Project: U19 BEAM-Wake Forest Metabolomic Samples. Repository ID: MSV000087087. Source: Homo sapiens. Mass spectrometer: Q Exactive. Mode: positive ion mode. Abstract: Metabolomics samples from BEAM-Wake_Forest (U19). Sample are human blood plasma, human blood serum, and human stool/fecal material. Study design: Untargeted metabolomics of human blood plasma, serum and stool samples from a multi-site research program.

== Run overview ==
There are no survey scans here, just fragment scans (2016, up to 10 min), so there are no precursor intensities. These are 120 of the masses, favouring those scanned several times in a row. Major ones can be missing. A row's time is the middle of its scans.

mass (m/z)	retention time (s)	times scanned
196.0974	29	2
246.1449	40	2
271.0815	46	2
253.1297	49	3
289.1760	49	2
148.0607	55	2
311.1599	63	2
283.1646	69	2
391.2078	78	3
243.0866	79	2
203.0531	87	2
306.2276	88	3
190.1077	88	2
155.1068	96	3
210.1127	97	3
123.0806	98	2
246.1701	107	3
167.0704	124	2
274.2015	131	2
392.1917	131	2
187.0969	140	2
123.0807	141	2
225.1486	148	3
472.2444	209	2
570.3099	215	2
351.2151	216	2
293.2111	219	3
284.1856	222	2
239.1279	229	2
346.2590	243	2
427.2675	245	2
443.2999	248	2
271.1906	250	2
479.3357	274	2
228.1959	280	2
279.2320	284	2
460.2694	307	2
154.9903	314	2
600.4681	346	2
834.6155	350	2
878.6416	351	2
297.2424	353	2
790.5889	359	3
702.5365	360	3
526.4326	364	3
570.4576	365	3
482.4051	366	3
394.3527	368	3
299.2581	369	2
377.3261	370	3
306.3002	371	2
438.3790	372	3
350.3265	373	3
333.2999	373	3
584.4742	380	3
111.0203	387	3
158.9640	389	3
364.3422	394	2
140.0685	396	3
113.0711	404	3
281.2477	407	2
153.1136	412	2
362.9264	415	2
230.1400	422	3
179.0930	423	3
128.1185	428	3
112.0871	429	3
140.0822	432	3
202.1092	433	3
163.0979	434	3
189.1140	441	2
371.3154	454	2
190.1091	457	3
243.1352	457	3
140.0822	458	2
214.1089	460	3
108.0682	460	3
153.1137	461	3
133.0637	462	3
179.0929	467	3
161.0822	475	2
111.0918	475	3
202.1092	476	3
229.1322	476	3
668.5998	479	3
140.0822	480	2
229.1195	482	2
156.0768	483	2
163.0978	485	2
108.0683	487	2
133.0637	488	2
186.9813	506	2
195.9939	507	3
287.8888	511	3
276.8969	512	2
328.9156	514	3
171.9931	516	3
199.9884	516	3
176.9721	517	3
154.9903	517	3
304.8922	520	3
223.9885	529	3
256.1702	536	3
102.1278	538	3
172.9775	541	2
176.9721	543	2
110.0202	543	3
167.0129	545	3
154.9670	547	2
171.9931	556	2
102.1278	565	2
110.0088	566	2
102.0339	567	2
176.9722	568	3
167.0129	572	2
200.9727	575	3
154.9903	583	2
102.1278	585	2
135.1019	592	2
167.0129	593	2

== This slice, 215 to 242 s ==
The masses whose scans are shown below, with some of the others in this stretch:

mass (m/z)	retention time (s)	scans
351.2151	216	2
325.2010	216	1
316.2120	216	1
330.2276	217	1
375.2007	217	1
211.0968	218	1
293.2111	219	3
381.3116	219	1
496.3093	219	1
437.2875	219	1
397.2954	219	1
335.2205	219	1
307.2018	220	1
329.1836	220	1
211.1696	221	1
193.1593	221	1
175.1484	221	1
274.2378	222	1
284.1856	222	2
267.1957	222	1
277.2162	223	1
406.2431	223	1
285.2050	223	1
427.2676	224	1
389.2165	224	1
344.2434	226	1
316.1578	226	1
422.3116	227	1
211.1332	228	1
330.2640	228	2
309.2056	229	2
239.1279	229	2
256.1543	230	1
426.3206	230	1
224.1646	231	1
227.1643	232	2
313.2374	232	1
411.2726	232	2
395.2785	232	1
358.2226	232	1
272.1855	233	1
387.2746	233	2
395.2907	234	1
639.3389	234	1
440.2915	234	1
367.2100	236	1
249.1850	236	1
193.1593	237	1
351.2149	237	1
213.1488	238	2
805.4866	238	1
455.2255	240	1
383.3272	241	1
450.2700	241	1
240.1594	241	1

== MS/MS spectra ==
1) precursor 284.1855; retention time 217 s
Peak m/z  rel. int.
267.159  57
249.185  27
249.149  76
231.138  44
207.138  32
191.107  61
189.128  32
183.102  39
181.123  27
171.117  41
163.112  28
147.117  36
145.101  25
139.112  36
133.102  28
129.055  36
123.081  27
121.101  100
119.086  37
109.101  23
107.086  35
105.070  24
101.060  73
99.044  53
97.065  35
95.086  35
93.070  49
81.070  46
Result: Likely formula C15H22O4 ([M+NH4]+, ion C15H26NO4+). Confidence 0.96.
Fragment ions:
267.159: C15H23O4+ (NH3 lost)
249.149: C15H21O3+ (H2O + NH3 lost)
231.138: C15H19O2+ (2 H2O + NH3 lost)
207.138: C13H19O2+ (C2H7NO2 lost)
191.107: C12H15O2+
189.128: C13H17O+
183.102: C10H15O3+ (C5H11NO lost)
181.123: C11H17O2+ (C4H9NO2 lost)
171.117: C13H15+
163.112: C11H15O+ (C4H11NO3 lost)
147.117: C11H15+ (C4H11NO4 lost)
145.101: C11H13+
139.112: C9H15O+ (C6H11NO3 lost)
133.102: C10H13+ (C5H13NO4 lost)
129.055: C6H9O3+ (C9H17NO lost)
123.081: C8H11O+ (C7H15NO3 lost)
121.101: C9H13+ (C6H13NO4 lost)
119.086: C9H11+ (C6H15NO4 lost)
109.101: C8H13+ (C7H13NO4 lost)
107.086: C8H11+ (C7H15NO4 lost)
105.070: C8H9+ (C7H17NO4 lost)
101.060: C5H9O2+ (C10H17NO2 lost)
99.044: C5H7O2+ (C10H19NO2 lost)
97.065: C6H9O+ (C9H17NO3 lost)
95.086: C7H11+ (C8H15NO4 lost)
93.070: C7H9+ (C8H17NO4 lost)
81.070: C6H9+

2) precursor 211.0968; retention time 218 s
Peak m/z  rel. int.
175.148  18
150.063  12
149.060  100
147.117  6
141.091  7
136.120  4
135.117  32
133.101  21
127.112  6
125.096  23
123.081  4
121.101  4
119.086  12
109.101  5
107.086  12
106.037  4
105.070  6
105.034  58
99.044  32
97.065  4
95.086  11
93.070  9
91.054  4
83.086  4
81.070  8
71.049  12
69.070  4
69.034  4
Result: Likely formula C11H14O4 ([M+H]+, ion C11H15O4+). Confidence 0.97. Class: Benzene and substituted derivatives.
Fragment ions:
149.060: C9H9O2+ (C2H6O2 lost)
141.091: C8H13O2+ (C3H2O2 lost)
133.101: C10H13+ (CH2O4 lost)
127.112: C8H15O+ (C3O3 lost)
125.096: C8H13O+ (C3H2O3 lost)
123.081: C8H11O+ (C3H4O3 lost)
119.086: C9H11+ (C2H4O4 lost)
109.101: C8H13+ (C3H2O4 lost)
107.086: C8H11+ (C3H4O4 lost)
105.070: C8H9+ (C3H6O4 lost)
105.034: C7H5O+ (C4H10O3 lost)
99.044: C5H7O2+ (C6H8O2 lost)
95.086: C7H11+ (C4H4O4 lost)
93.070: C7H9+ (C4H6O4 lost)
91.054: C7H7+ (C4H8O4 lost)
83.086: C6H11+ (C5H4O4 lost)
81.070: C6H9+ (C5H6O4 lost)
71.049: C4H7O+ (C7H8O3 lost)
69.070: C5H9+ (C6H6O4 lost)
69.034: C4H5O+ (C7H10O3 lost)
Chance of each structure for C11H14O4 [M+H]+:
2-(2-Hydroxyethoxy)ethyl benzoate, O=C(OCCOCCO)c1ccccc1 (20%)
other (80%)

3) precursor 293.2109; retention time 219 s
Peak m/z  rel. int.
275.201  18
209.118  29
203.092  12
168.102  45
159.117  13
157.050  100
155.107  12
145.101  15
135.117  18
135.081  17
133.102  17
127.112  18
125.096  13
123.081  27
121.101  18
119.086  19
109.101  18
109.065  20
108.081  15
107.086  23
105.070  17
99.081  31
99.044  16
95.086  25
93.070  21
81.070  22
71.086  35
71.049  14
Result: The ion is C18H29O3+. Confidence 1.00.
Fragment ions:
275.201: C18H27O2+ (H2O lost)
209.118: C12H17O3+ (C6H12 lost)
159.117: C12H15+ (C6H14O3 lost)
155.107: C9H15O2+ (C9H14O lost)
145.101: C11H13+ (C7H16O3 lost)
135.117: C10H15+ (C8H14O3 lost)
135.081: C9H11O+ (C9H18O2 lost)
133.102: C10H13+ (C8H16O3 lost)
127.112: C8H15O+ (C10H14O2 lost)
125.096: C8H13O+ (C10H16O2 lost)
123.081: C8H11O+ (C10H18O2 lost)
121.101: C9H13+ (C9H16O3 lost)
119.086: C9H11+ (C9H18O3 lost)
109.101: C8H13+ (C10H16O3 lost)
109.065: C7H9O+ (C11H20O2 lost)
107.086: C8H11+ (C10H18O3 lost)
105.070: C8H9+ (C10H20O3 lost)
99.081: C6H11O+ (C12H18O2 lost)
99.044: C5H7O2+ (C13H22O lost)
95.086: C7H11+ (C11H18O3 lost)
93.070: C7H9+
81.070: C6H9+
71.086: C5H11+
71.049: C4H7O+

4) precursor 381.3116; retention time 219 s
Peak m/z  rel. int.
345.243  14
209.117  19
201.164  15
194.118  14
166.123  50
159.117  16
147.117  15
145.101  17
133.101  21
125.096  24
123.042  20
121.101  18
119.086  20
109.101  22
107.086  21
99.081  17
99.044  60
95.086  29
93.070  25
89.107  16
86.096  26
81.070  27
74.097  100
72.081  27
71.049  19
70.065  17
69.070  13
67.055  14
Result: Best ion formula, uncertain: C22H41N2O3+. A better scan would help confirm this. Confidence 0.78.
Fragment ions:
209.117: C12H17O3+ (C10H24N2 lost)
201.164: C15H21+
194.118: C11H16NO2+ (C11H25NO lost)
166.123: C10H16NO+
159.117: C12H15+
147.117: C11H15+
145.101: C11H13+
133.101: C10H13+
125.096: C8H13O+
121.101: C9H13+
119.086: C9H11+
109.101: C8H13+
107.086: C8H11+
99.081: C6H11O+
99.044: C5H7O2+
95.086: C7H11+
93.070: C7H9+
89.107: C4H13N2+
86.096: C5H12N+
81.070: C6H9+
74.097: C4H12N+
72.081: C4H10N+
71.049: C4H7O+
70.065: C4H8N+
69.070: C5H9+
67.055: C5H7+

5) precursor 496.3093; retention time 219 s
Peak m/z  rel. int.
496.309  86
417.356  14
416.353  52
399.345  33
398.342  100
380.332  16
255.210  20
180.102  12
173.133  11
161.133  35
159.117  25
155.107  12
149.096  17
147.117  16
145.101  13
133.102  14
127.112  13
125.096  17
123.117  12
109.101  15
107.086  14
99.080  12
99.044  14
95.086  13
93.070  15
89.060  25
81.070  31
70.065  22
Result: Likely formula C27H45NO5S ([M+H]+, ion C27H46NO5S+). Confidence 0.83. Class: Steroids and steroid derivatives.
Fragment ions:
496.309: C27H46NO5S+ (precursor)
416.353: C27H46NO2+ (SO3 lost)
398.342: C27H44NO+ (H2O4S lost)
255.210: C19H27+
180.102: C10H14NO2+
173.133: C13H17+
161.133: C12H17+
159.117: C12H15+
155.107: C9H15O2+
149.096: C10H13O+
147.117: C11H15+
145.101: C11H13+
133.102: C10H13+
127.112: C8H15O+
125.096: C8H13O+
123.117: C9H15+
109.101: C8H13+
107.086: C8H11+
99.080: C6H11O+
99.044: C5H7O2+
95.086: C7H11+
93.070: C7H9+
81.070: C6H9+
70.065: C4H8N+
Chance of each structure for C27H45NO5S [M+H]+:
CC1CCC2(NC1)OC1CC3C4CCC5CC(OS(=O)(=O)O)CCC5(C)C4CCC3(C)C1C2C (in silico) (11%)
CC(C)CCCC(C)C1CCC2C3CC(=NO)C4=CC(OS(=O)(=O)O)CCC4(C)C3CCC12C (6%)
other (83%)

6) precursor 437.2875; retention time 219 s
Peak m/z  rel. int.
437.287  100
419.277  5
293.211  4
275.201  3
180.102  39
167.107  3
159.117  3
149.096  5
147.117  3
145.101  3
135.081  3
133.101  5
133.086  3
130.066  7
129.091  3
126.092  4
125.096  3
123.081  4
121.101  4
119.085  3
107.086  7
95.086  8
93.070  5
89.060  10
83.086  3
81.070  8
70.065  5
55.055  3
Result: Losses from the precursor: H2O to 419.277. Small ions: 159.117 C12H15+, 149.096 C10H13O+, 147.117 C11H15+, 145.101 C11H13+, 135.081 C9H11O+, 133.101 C10H13+, 133.086 C6H13O3+, 130.066 C9H8N+, 129.091 C7H13O2+, 126.092 C7H12NO+, 125.096 C8H13O+, 123.081 C8H11O+, 121.101 C9H13+, 119.085 C9H11+, 107.086 C8H11+, 95.086 C7H11+, 93.070 C7H9+, 89.060 C4H9O2+, 83.086 C6H11+, 81.070 C6H9+, 70.065 C4H8N+, 55.055 C4H7+. Often a marker: 130.066 (indole methylene), 89.060 (polyethylene glycol unit); isomers are possible.

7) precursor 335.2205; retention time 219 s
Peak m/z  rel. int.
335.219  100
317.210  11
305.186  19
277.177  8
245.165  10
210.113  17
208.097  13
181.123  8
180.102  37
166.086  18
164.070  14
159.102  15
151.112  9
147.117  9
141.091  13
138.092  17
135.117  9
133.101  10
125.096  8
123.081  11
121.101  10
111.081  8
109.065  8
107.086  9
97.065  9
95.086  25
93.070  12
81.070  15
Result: Best ion formula, uncertain: C18H32NaO4+. This ion alone may not settle the call. Confidence 0.74.
Fragment ions:
335.219: C18H32NaO4+ (precursor)
317.210: C18H30NaO3+ (H2O lost)
277.177: C15H26NaO3+ (C3H6O lost)
181.123: C11H17O2+ (C7H15NaO2 lost)
159.102: C8H15O3+ (C10H17NaO lost)
151.112: C10H15O+ (C8H17NaO3 lost)
147.117: C11H15+
141.091: C8H13O2+ (C10H19NaO2 lost)
135.117: C10H15+
133.101: C10H13+
125.096: C8H13O+
123.081: C8H11O+
121.101: C9H13+
111.081: C7H11O+
109.065: C7H9O+
107.086: C8H11+
97.065: C6H9O+
95.086: C7H11+
93.070: C7H9+
81.070: C6H9+

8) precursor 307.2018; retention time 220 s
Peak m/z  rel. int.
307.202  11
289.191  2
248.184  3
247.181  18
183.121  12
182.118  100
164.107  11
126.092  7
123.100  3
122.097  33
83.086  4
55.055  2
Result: Best ion formula, uncertain: C17H27N2O3+. Confidence 0.51.
Fragment ions:
307.202: C17H27N2O3+ (precursor)
247.181: C15H23N2O+ (C2H4O2 lost)
182.118: C10H16NO2+ (C7H11NO lost)
164.107: C10H14NO+ (C7H13NO2 lost)
126.092: C7H12NO+ (C10H15NO2 lost)
122.097: C8H12N+ (C9H15NO3 lost)

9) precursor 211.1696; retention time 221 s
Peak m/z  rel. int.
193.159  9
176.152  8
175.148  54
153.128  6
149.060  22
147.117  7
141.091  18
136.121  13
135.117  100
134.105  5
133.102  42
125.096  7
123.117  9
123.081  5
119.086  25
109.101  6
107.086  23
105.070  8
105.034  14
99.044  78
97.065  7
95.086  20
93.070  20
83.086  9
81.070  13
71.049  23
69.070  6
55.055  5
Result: The ion is C13H23O2+. Confidence 1.00.
Fragment ions:
193.159: C13H21O+ (H2O lost)
175.148: C13H19+ (2 H2O lost)
153.128: C10H17O+ (C3H6O lost)
147.117: C11H15+
141.091: C8H13O2+ (C5H10 lost)
135.117: C10H15+ (C3H8O2 lost)
133.102: C10H13+
125.096: C8H13O+ (C5H10O lost)
123.117: C9H15+ (C4H8O2 lost)
123.081: C8H11O+ (C5H12O lost)
109.101: C8H13+ (C5H10O2 lost)
107.086: C8H11+ (C5H12O2 lost)
105.070: C8H9+
99.044: C5H7O2+ (C8H16 lost)
97.065: C6H9O+ (C7H14O lost)
95.086: C7H11+ (C6H12O2 lost)
93.070: C7H9+ (C6H14O2 lost)
83.086: C6H11+ (C7H12O2 lost)
81.070: C6H9+ (C7H14O2 lost)
71.049: C4H7O+ (C9H16O lost)
69.070: C5H9+ (C8H14O2 lost)
55.055: C4H7+ (C9H16O2 lost)

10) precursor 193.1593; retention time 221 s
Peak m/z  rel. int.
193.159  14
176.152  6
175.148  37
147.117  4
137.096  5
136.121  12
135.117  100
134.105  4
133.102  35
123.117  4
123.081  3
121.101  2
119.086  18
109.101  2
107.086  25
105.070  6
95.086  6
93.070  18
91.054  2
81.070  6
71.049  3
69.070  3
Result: The ion is C13H21O+. Confidence 1.00.
Fragment ions:
193.159: C13H21O+ (precursor)
175.148: C13H19+ (H2O lost)
137.096: C9H13O+ (C4H8 lost)
135.117: C10H15+ (C3H6O lost)
133.102: C10H13+ (C3H8O lost)
123.117: C9H15+ (C4H6O lost)
119.086: C9H11+ (C4H10O lost)
107.086: C8H11+ (C5H10O lost)
105.070: C8H9+ (C5H12O lost)
95.086: C7H11+ (C6H10O lost)
93.070: C7H9+ (C6H12O lost)
81.070: C6H9+ (C7H12O lost)

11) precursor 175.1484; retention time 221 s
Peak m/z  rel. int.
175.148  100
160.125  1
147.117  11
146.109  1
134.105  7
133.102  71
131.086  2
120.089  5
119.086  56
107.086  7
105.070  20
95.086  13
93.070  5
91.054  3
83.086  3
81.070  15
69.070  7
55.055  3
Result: The ion is C13H19+. Confidence 1.00.
Fragment ions:
175.148: C13H19+ (precursor)
147.117: C11H15+ (C2H4 lost)
133.102: C10H13+ (C3H6 lost)
119.086: C9H11+ (C4H8 lost)
107.086: C8H11+ (C5H8 lost)
105.070: C8H9+ (C5H10 lost)
95.086: C7H11+ (C6H8 lost)
93.070: C7H9+ (C6H10 lost)
91.054: C7H7+ (C6H12 lost)
81.070: C6H9+ (C7H10 lost)
69.070: C5H9+ (C8H10 lost)
55.055: C4H7+ (C9H12 lost)
Chance of each structure for C13H20O [M+H-H2O]+:
2,5,5-trimethyl-1,3,6,7-tetrahydronaphthalen-2-ol, CC1(O)CC=C2C(=CCCC2(C)C)C1 (12%)
CC1=CC2=CC(O)CC(C)(C)C2CC1 (in silico) (3%)
other (85%)

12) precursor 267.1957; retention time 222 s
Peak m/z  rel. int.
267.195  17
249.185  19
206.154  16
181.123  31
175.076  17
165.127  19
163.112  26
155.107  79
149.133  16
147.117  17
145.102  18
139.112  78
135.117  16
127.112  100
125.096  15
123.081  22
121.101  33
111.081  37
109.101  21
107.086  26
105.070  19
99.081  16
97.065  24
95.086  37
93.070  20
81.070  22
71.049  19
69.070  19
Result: The ion is C16H27O3+. Confidence 0.99.
Fragment ions:
267.195: C16H27O3+ (precursor)
249.185: C16H25O2+ (H2O lost)
181.123: C11H17O2+ (C5H10O lost)
165.127: C11H17O+ (C5H10O2 lost)
163.112: C11H15O+ (C5H12O2 lost)
155.107: C9H15O2+ (C7H12O lost)
149.133: C11H17+ (C5H10O3 lost)
147.117: C11H15+ (C5H12O3 lost)
145.102: C11H13+
139.112: C9H15O+ (C7H12O2 lost)
135.117: C10H15+ (C6H12O3 lost)
127.112: C8H15O+ (C8H12O2 lost)
125.096: C8H13O+ (C8H14O2 lost)
123.081: C8H11O+ (C8H16O2 lost)
121.101: C9H13+ (C7H14O3 lost)
111.081: C7H11O+ (C9H16O2 lost)
109.101: C8H13+ (C8H14O3 lost)
107.086: C8H11+ (C8H16O3 lost)
105.070: C8H9+ (C8H18O3 lost)
99.081: C6H11O+ (C10H16O2 lost)
97.065: C6H9O+ (C10H18O2 lost)
95.086: C7H11+ (C9H16O3 lost)
93.070: C7H9+ (C9H18O3 lost)
81.070: C6H9+ (C10H18O3 lost)
71.049: C4H7O+ (C12H20O2 lost)
69.070: C5H9+ (C11H18O3 lost)

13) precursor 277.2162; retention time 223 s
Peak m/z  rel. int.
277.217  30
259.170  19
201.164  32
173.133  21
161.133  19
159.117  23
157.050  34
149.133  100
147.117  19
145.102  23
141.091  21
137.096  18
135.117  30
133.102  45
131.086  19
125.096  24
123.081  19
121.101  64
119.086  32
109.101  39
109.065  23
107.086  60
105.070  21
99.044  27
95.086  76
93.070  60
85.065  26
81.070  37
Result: Precursor ion composition C18H29O2+; no structure assigned.
Fragment ions:
277.217: C18H29O2+ (precursor)
201.164: C15H21+ (C3H8O2 lost)
173.133: C13H17+ (C5H12O2 lost)
161.133: C12H17+ (C6H12O2 lost)
159.117: C12H15+ (C6H14O2 lost)
149.133: C11H17+ (C7H12O2 lost)
147.117: C11H15+ (C7H14O2 lost)
145.102: C11H13+ (C7H16O2 lost)
141.091: C8H13O2+ (C10H16 lost)
137.096: C9H13O+ (C9H16O lost)
135.117: C10H15+ (C8H14O2 lost)
133.102: C10H13+ (C8H16O2 lost)
131.086: C10H11+ (C8H18O2 lost)
125.096: C8H13O+ (C10H16O lost)
123.081: C8H11O+ (C10H18O lost)
121.101: C9H13+ (C9H16O2 lost)
119.086: C9H11+ (C9H18O2 lost)
109.101: C8H13+ (C10H16O2 lost)
109.065: C7H9O+ (C11H20O lost)
107.086: C8H11+ (C10H18O2 lost)
105.070: C8H9+ (C10H20O2 lost)
99.044: C5H7O2+ (C13H22 lost)
95.086: C7H11+ (C11H18O2 lost)
93.070: C7H9+ (C11H20O2 lost)
85.065: C5H9O+ (C13H20O lost)
81.070: C6H9+ (C12H20O2 lost)

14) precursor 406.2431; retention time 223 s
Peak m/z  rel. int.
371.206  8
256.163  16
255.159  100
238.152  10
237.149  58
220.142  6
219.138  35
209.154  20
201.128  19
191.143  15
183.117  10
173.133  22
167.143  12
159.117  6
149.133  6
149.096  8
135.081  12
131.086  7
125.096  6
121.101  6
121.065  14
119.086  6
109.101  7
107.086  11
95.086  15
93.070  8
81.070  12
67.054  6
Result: Likely formula C19H32O8 ([M+NH4]+, ion C19H36NO8+). Confidence 0.97.
Fragment ions:
371.206: C19H31O7+ (H2O + NH3 lost)
255.159: C14H23O4+ (C5H13NO4 lost)
219.138: C14H19O2+
209.154: C13H21O2+ (C6H15NO6 lost)
201.128: C14H17O+
191.143: C13H19O+
183.117: C14H15+
173.133: C13H17+
167.143: C11H19O+
159.117: C12H15+
149.133: C11H17+
149.096: C10H13O+
135.081: C9H11O+
131.086: C10H11+
125.096: C8H13O+
121.101: C9H13+
121.065: C8H9O+
119.086: C9H11+
109.101: C8H13+
107.086: C8H11+
95.086: C7H11+
93.070: C7H9+
81.070: C6H9+
67.054: C5H7+

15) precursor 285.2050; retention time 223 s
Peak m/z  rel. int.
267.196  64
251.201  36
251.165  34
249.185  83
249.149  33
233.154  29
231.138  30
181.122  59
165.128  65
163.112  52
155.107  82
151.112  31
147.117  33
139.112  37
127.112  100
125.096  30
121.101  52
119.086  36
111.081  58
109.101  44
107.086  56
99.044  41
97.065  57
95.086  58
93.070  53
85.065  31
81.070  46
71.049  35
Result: The ion is C16H29O4+. This ion alone may not settle the call. Confidence 0.91.
Fragment ions:
267.196: C16H27O3+ (H2O lost)
251.165: C15H23O3+
249.185: C16H25O2+ (2 H2O lost)
233.154: C15H21O2+
181.122: C11H17O2+ (C5H12O2 lost)
165.128: C11H17O+ (C5H12O3 lost)
155.107: C9H15O2+ (C7H14O2 lost)
151.112: C10H15O+ (C6H14O3 lost)
147.117: C11H15+
139.112: C9H15O+ (C7H14O3 lost)
127.112: C8H15O+ (C8H14O3 lost)
125.096: C8H13O+ (C8H16O3 lost)
121.101: C9H13+ (C7H16O4 lost)
119.086: C9H11+
111.081: C7H11O+ (C9H18O3 lost)
109.101: C8H13+ (C8H16O4 lost)
107.086: C8H11+ (C8H18O4 lost)
99.044: C5H7O2+ (C11H22O2 lost)
97.065: C6H9O+ (C10H20O3 lost)
95.086: C7H11+ (C9H18O4 lost)
93.070: C7H9+ (C9H20O4 lost)
85.065: C5H9O+
81.070: C6H9+
71.049: C4H7O+

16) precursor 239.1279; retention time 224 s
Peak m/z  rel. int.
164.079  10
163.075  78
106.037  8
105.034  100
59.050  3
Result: Likely formula C13H18O4 ([M+H]+, ion C13H19O4+). Confidence 0.99. Class: Benzene and substituted derivatives.
Fragment ions:
163.075: C10H11O2+ (C3H8O2 lost)
105.034: C7H5O+ (C6H14O3 lost)

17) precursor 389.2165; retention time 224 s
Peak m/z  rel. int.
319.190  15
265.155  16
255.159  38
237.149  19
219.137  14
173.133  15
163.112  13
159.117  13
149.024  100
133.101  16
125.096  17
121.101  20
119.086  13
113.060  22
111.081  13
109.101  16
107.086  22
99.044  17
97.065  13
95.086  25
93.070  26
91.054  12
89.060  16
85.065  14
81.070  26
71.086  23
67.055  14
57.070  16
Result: Elutes with scan 14, and the two masses fit one molecule, C19H32O8, as [M+NH4]+ there and [M+H]+ here. That would make the ion C19H33O8+.
Fragment ions:
255.159: C14H23O4+ (C5H10O4 lost)
237.149: C14H21O3+ (C5H12O5 lost)
173.133: C13H17+
163.112: C11H15O+
159.117: C12H15+
149.024: C8H5O3+
133.101: C10H13+
125.096: C8H13O+
121.101: C9H13+
119.086: C9H11+
113.060: C6H9O2+
111.081: C7H11O+
109.101: C8H13+
107.086: C8H11+
99.044: C5H7O2+
97.065: C6H9O+
95.086: C7H11+
93.070: C7H9+
91.054: C7H7+
89.060: C4H9O2+
85.065: C5H9O+
81.070: C6H9+
71.086: C5H11+
67.055: C5H7+
57.070: C4H9+

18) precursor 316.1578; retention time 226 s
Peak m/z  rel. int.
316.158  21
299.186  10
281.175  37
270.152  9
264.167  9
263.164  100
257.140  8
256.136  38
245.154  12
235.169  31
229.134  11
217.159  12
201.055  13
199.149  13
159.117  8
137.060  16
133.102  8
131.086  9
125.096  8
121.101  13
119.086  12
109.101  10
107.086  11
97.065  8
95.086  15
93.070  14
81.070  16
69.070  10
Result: Losses from the precursor: C2H4O2 to 256.136. Small ions: 159.117 C12H15+, 137.060 C8H9O2+, 133.102 C10H13+, 131.086 C10H11+, 125.096 C8H13O+, 121.101 C9H13+, 119.086 C9H11+, 109.101 C8H13+, 107.086 C8H11+, 97.065 C6H9O+, 95.086 C7H11+, 93.070 C7H9+, 81.070 C6H9+, 69.070 C5H9+.

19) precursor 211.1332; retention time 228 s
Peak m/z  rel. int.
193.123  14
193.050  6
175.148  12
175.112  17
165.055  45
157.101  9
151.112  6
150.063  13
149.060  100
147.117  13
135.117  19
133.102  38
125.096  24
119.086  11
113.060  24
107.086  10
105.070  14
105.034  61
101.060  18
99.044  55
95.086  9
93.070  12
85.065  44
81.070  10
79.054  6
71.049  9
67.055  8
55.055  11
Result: The ion is C12H19O3+. Confidence 1.00.
Fragment ions:
193.123: C12H17O2+ (H2O lost)
175.112: C12H15O+ (2 H2O lost)
157.101: C12H13+ (3 H2O lost)
151.112: C10H15O+ (C2H4O2 lost)
149.060: C9H9O2+
147.117: C11H15+ (CH2O2 + H2O lost)
135.117: C10H15+ (C2H4O3 lost)
133.102: C10H13+ (C2H6O3 lost)
125.096: C8H13O+ (C4H6O2 lost)
119.086: C9H11+ (C3H8O3 lost)
113.060: C6H9O2+ (C6H10O lost)
107.086: C8H11+ (C4H8O3 lost)
105.070: C8H9+ (C4H10O3 lost)
105.034: C7H5O+
101.060: C5H9O2+ (C7H10O lost)
99.044: C5H7O2+ (C7H12O lost)
95.086: C7H11+ (C5H8O3 lost)
93.070: C7H9+ (C5H10O3 lost)
85.065: C5H9O+ (C7H10O2 lost)
81.070: C6H9+ (C6H10O3 lost)
79.054: C6H7+ (C6H12O3 lost)
71.049: C4H7O+ (C8H12O2 lost)
67.055: C5H7+ (C7H12O3 lost)
55.055: C4H7+ (C8H12O3 lost)

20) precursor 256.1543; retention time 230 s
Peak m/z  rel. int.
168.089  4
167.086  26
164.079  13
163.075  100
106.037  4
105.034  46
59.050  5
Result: Appears at about the same time as scan 16, and together they fit one molecule, C13H18O4, as [M+H]+ there and [M+NH4]+ here. That would make the ion C13H22NO4+.
Fragment ions:
167.086: C13H11+
163.075: C10H11O2+
105.034: C7H5O+
59.050: C3H7O+ (C10H15NO3 lost)

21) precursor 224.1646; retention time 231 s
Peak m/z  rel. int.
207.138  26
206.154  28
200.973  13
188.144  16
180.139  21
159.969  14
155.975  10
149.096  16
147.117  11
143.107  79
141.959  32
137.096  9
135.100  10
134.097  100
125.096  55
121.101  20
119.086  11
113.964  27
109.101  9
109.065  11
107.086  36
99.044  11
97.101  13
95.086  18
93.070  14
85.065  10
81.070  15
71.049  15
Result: The ion is C13H22NO2+. Confidence 1.00.
Fragment ions:
207.138: C13H19O2+ (NH3 lost)
206.154: C13H20NO+ (H2O lost)
188.144: C13H18N+ (2 H2O lost)
180.139: C11H18NO+ (C2H4O lost)
149.096: C10H13O+ (C3H9NO lost)
147.117: C11H15+ (C2H7NO2 lost)
143.107: C8H15O2+ (C5H7N lost)
137.096: C9H13O+ (C4H9NO lost)
134.097: C9H12N+ (C4H10O2 lost)
125.096: C8H13O+ (C5H9NO lost)
121.101: C9H13+ (C4H9NO2 lost)
119.086: C9H11+ (C4H11NO2 lost)
109.101: C8H13+ (C5H9NO2 lost)
109.065: C7H9O+ (C6H13NO lost)
107.086: C8H11+ (C5H11NO2 lost)
99.044: C5H7O2+ (C8H15N lost)
97.101: C7H13+ (C6H9NO2 lost)
95.086: C7H11+ (C6H11NO2 lost)
93.070: C7H9+ (C6H13NO2 lost)
85.065: C5H9O+ (C8H13NO lost)
81.070: C6H9+ (C7H13NO2 lost)
71.049: C4H7O+ (C9H15NO lost)

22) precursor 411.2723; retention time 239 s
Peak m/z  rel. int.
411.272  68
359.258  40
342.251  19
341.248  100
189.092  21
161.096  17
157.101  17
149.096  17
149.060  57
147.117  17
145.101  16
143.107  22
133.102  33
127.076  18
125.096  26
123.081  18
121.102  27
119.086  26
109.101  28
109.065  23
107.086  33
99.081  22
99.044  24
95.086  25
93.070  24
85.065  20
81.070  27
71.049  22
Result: Small ions: 157.101 C12H13+, 149.096 C10H13O+, 147.117 C11H15+, 145.101 C11H13+, 143.107 C8H15O2+, 133.102 C10H13+, 127.076 C7H11O2+, 125.096 C8H13O+, 123.081 C8H11O+, 121.102 C9H13+, 119.086 C9H11+, 109.101 C8H13+, 109.065 C7H9O+, 107.086 C8H11+, 99.081 C6H11O+, 99.044 C5H7O2+, 95.086 C7H11+, 93.070 C7H9+, 85.065 C5H9O+, 81.070 C6H9+, 71.049 C4H7O+.

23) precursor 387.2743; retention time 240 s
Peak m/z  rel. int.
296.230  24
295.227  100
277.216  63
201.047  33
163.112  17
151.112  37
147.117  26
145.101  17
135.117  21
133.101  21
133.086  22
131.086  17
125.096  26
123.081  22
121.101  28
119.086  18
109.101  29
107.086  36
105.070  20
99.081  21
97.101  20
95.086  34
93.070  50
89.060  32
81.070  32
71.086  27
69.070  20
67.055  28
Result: Likely formula C21H38O6 ([M+H]+, ion C21H39O6+). A better scan would help confirm this. Confidence 0.84.
Fragment ions:
295.227: C18H31O3+ (C3H8O3 lost)
277.216: C18H29O2+
163.112: C11H15O+
151.112: C10H15O+
147.117: C11H15+
145.101: C11H13+
135.117: C10H15+
133.101: C10H13+
131.086: C10H11+
125.096: C8H13O+
123.081: C8H11O+
121.101: C9H13+
119.086: C9H11+
109.101: C8H13+
107.086: C8H11+
105.070: C8H9+
99.081: C6H11O+
97.101: C7H13+
95.086: C7H11+
93.070: C7H9+
81.070: C6H9+
71.086: C5H11+
69.070: C5H9+
67.055: C5H7+

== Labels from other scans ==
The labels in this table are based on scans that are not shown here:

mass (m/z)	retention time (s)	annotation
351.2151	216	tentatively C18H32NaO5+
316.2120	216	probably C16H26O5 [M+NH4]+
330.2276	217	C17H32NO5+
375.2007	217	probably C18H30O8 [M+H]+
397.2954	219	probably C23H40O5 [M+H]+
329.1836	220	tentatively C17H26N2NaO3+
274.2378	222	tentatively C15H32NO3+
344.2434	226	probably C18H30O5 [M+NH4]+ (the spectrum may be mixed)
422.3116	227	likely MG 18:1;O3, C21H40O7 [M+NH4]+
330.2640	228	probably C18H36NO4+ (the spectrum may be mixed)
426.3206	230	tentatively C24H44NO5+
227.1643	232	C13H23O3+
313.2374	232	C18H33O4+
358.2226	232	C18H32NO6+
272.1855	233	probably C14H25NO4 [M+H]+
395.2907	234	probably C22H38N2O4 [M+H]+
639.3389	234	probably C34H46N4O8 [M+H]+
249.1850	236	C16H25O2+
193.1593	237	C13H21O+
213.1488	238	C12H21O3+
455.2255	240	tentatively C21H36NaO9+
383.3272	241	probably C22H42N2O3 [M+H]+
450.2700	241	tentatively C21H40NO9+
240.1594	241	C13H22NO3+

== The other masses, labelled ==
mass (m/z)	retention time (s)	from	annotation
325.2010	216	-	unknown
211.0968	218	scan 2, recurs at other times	probably C11H14O4 [M+H]+ (perhaps background, or a peak's tail)
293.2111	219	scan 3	C18H29O3+
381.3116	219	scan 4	tentatively C22H41N2O3+
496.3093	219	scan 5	probably C27H45NO5S [M+H]+
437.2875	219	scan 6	unknown
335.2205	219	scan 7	tentatively C18H32NaO4+
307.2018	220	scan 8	tentatively C17H27N2O3+
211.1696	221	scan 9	C13H23O2+
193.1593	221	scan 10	C13H21O+
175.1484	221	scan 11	C13H19+
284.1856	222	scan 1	probably C15H22O4 [M+NH4]+
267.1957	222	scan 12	C16H27O3+
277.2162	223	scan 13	C18H29O2+
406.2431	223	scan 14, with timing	probably [M+NH4]+ of the molecule that gives 389.2165 (C19H32O8)
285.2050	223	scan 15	probably C16H29O4+
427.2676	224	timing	probably [M+Na]+ of the molecule that gives 422.3116 (likely MG 18:1;O3)
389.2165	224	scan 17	probably C19H32O8 [M+H]+
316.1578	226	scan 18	unknown
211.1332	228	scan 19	C12H19O3+
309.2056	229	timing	probably [M+H-H2O]+ of the molecule that gives 344.2434 (C18H30O5)
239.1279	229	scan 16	probably C13H18O4 [M+H]+
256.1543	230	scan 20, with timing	probably [M+NH4]+ of the molecule that gives 239.1279 (C13H18O4)
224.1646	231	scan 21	C13H22NO2+
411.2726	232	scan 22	unknown
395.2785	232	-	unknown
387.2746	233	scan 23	probably C21H38O6 [M+H]+
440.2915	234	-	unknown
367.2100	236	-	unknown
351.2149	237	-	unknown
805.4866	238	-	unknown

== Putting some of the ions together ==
- At 224 s, 2 masses probably come from one molecule, C19H32O8: 389.2165 [M+H]+ and 406.2431 [M+NH4]+.
- At 226 s, 2 masses probably come from one molecule, C18H30O5: 344.2434 [M+NH4]+ and 309.2056 [M+H-H2O]+.
- At 227 s, 2 masses probably come from one molecule, likely MG 18:1;O3 (C21H40O7): 422.3116 [M+NH4]+ and 427.2676 [M+Na]+.
- At 229 s, 2 masses probably come from one molecule, C13H18O4: 239.1279 [M+H]+ and 256.1543 [M+NH4]+.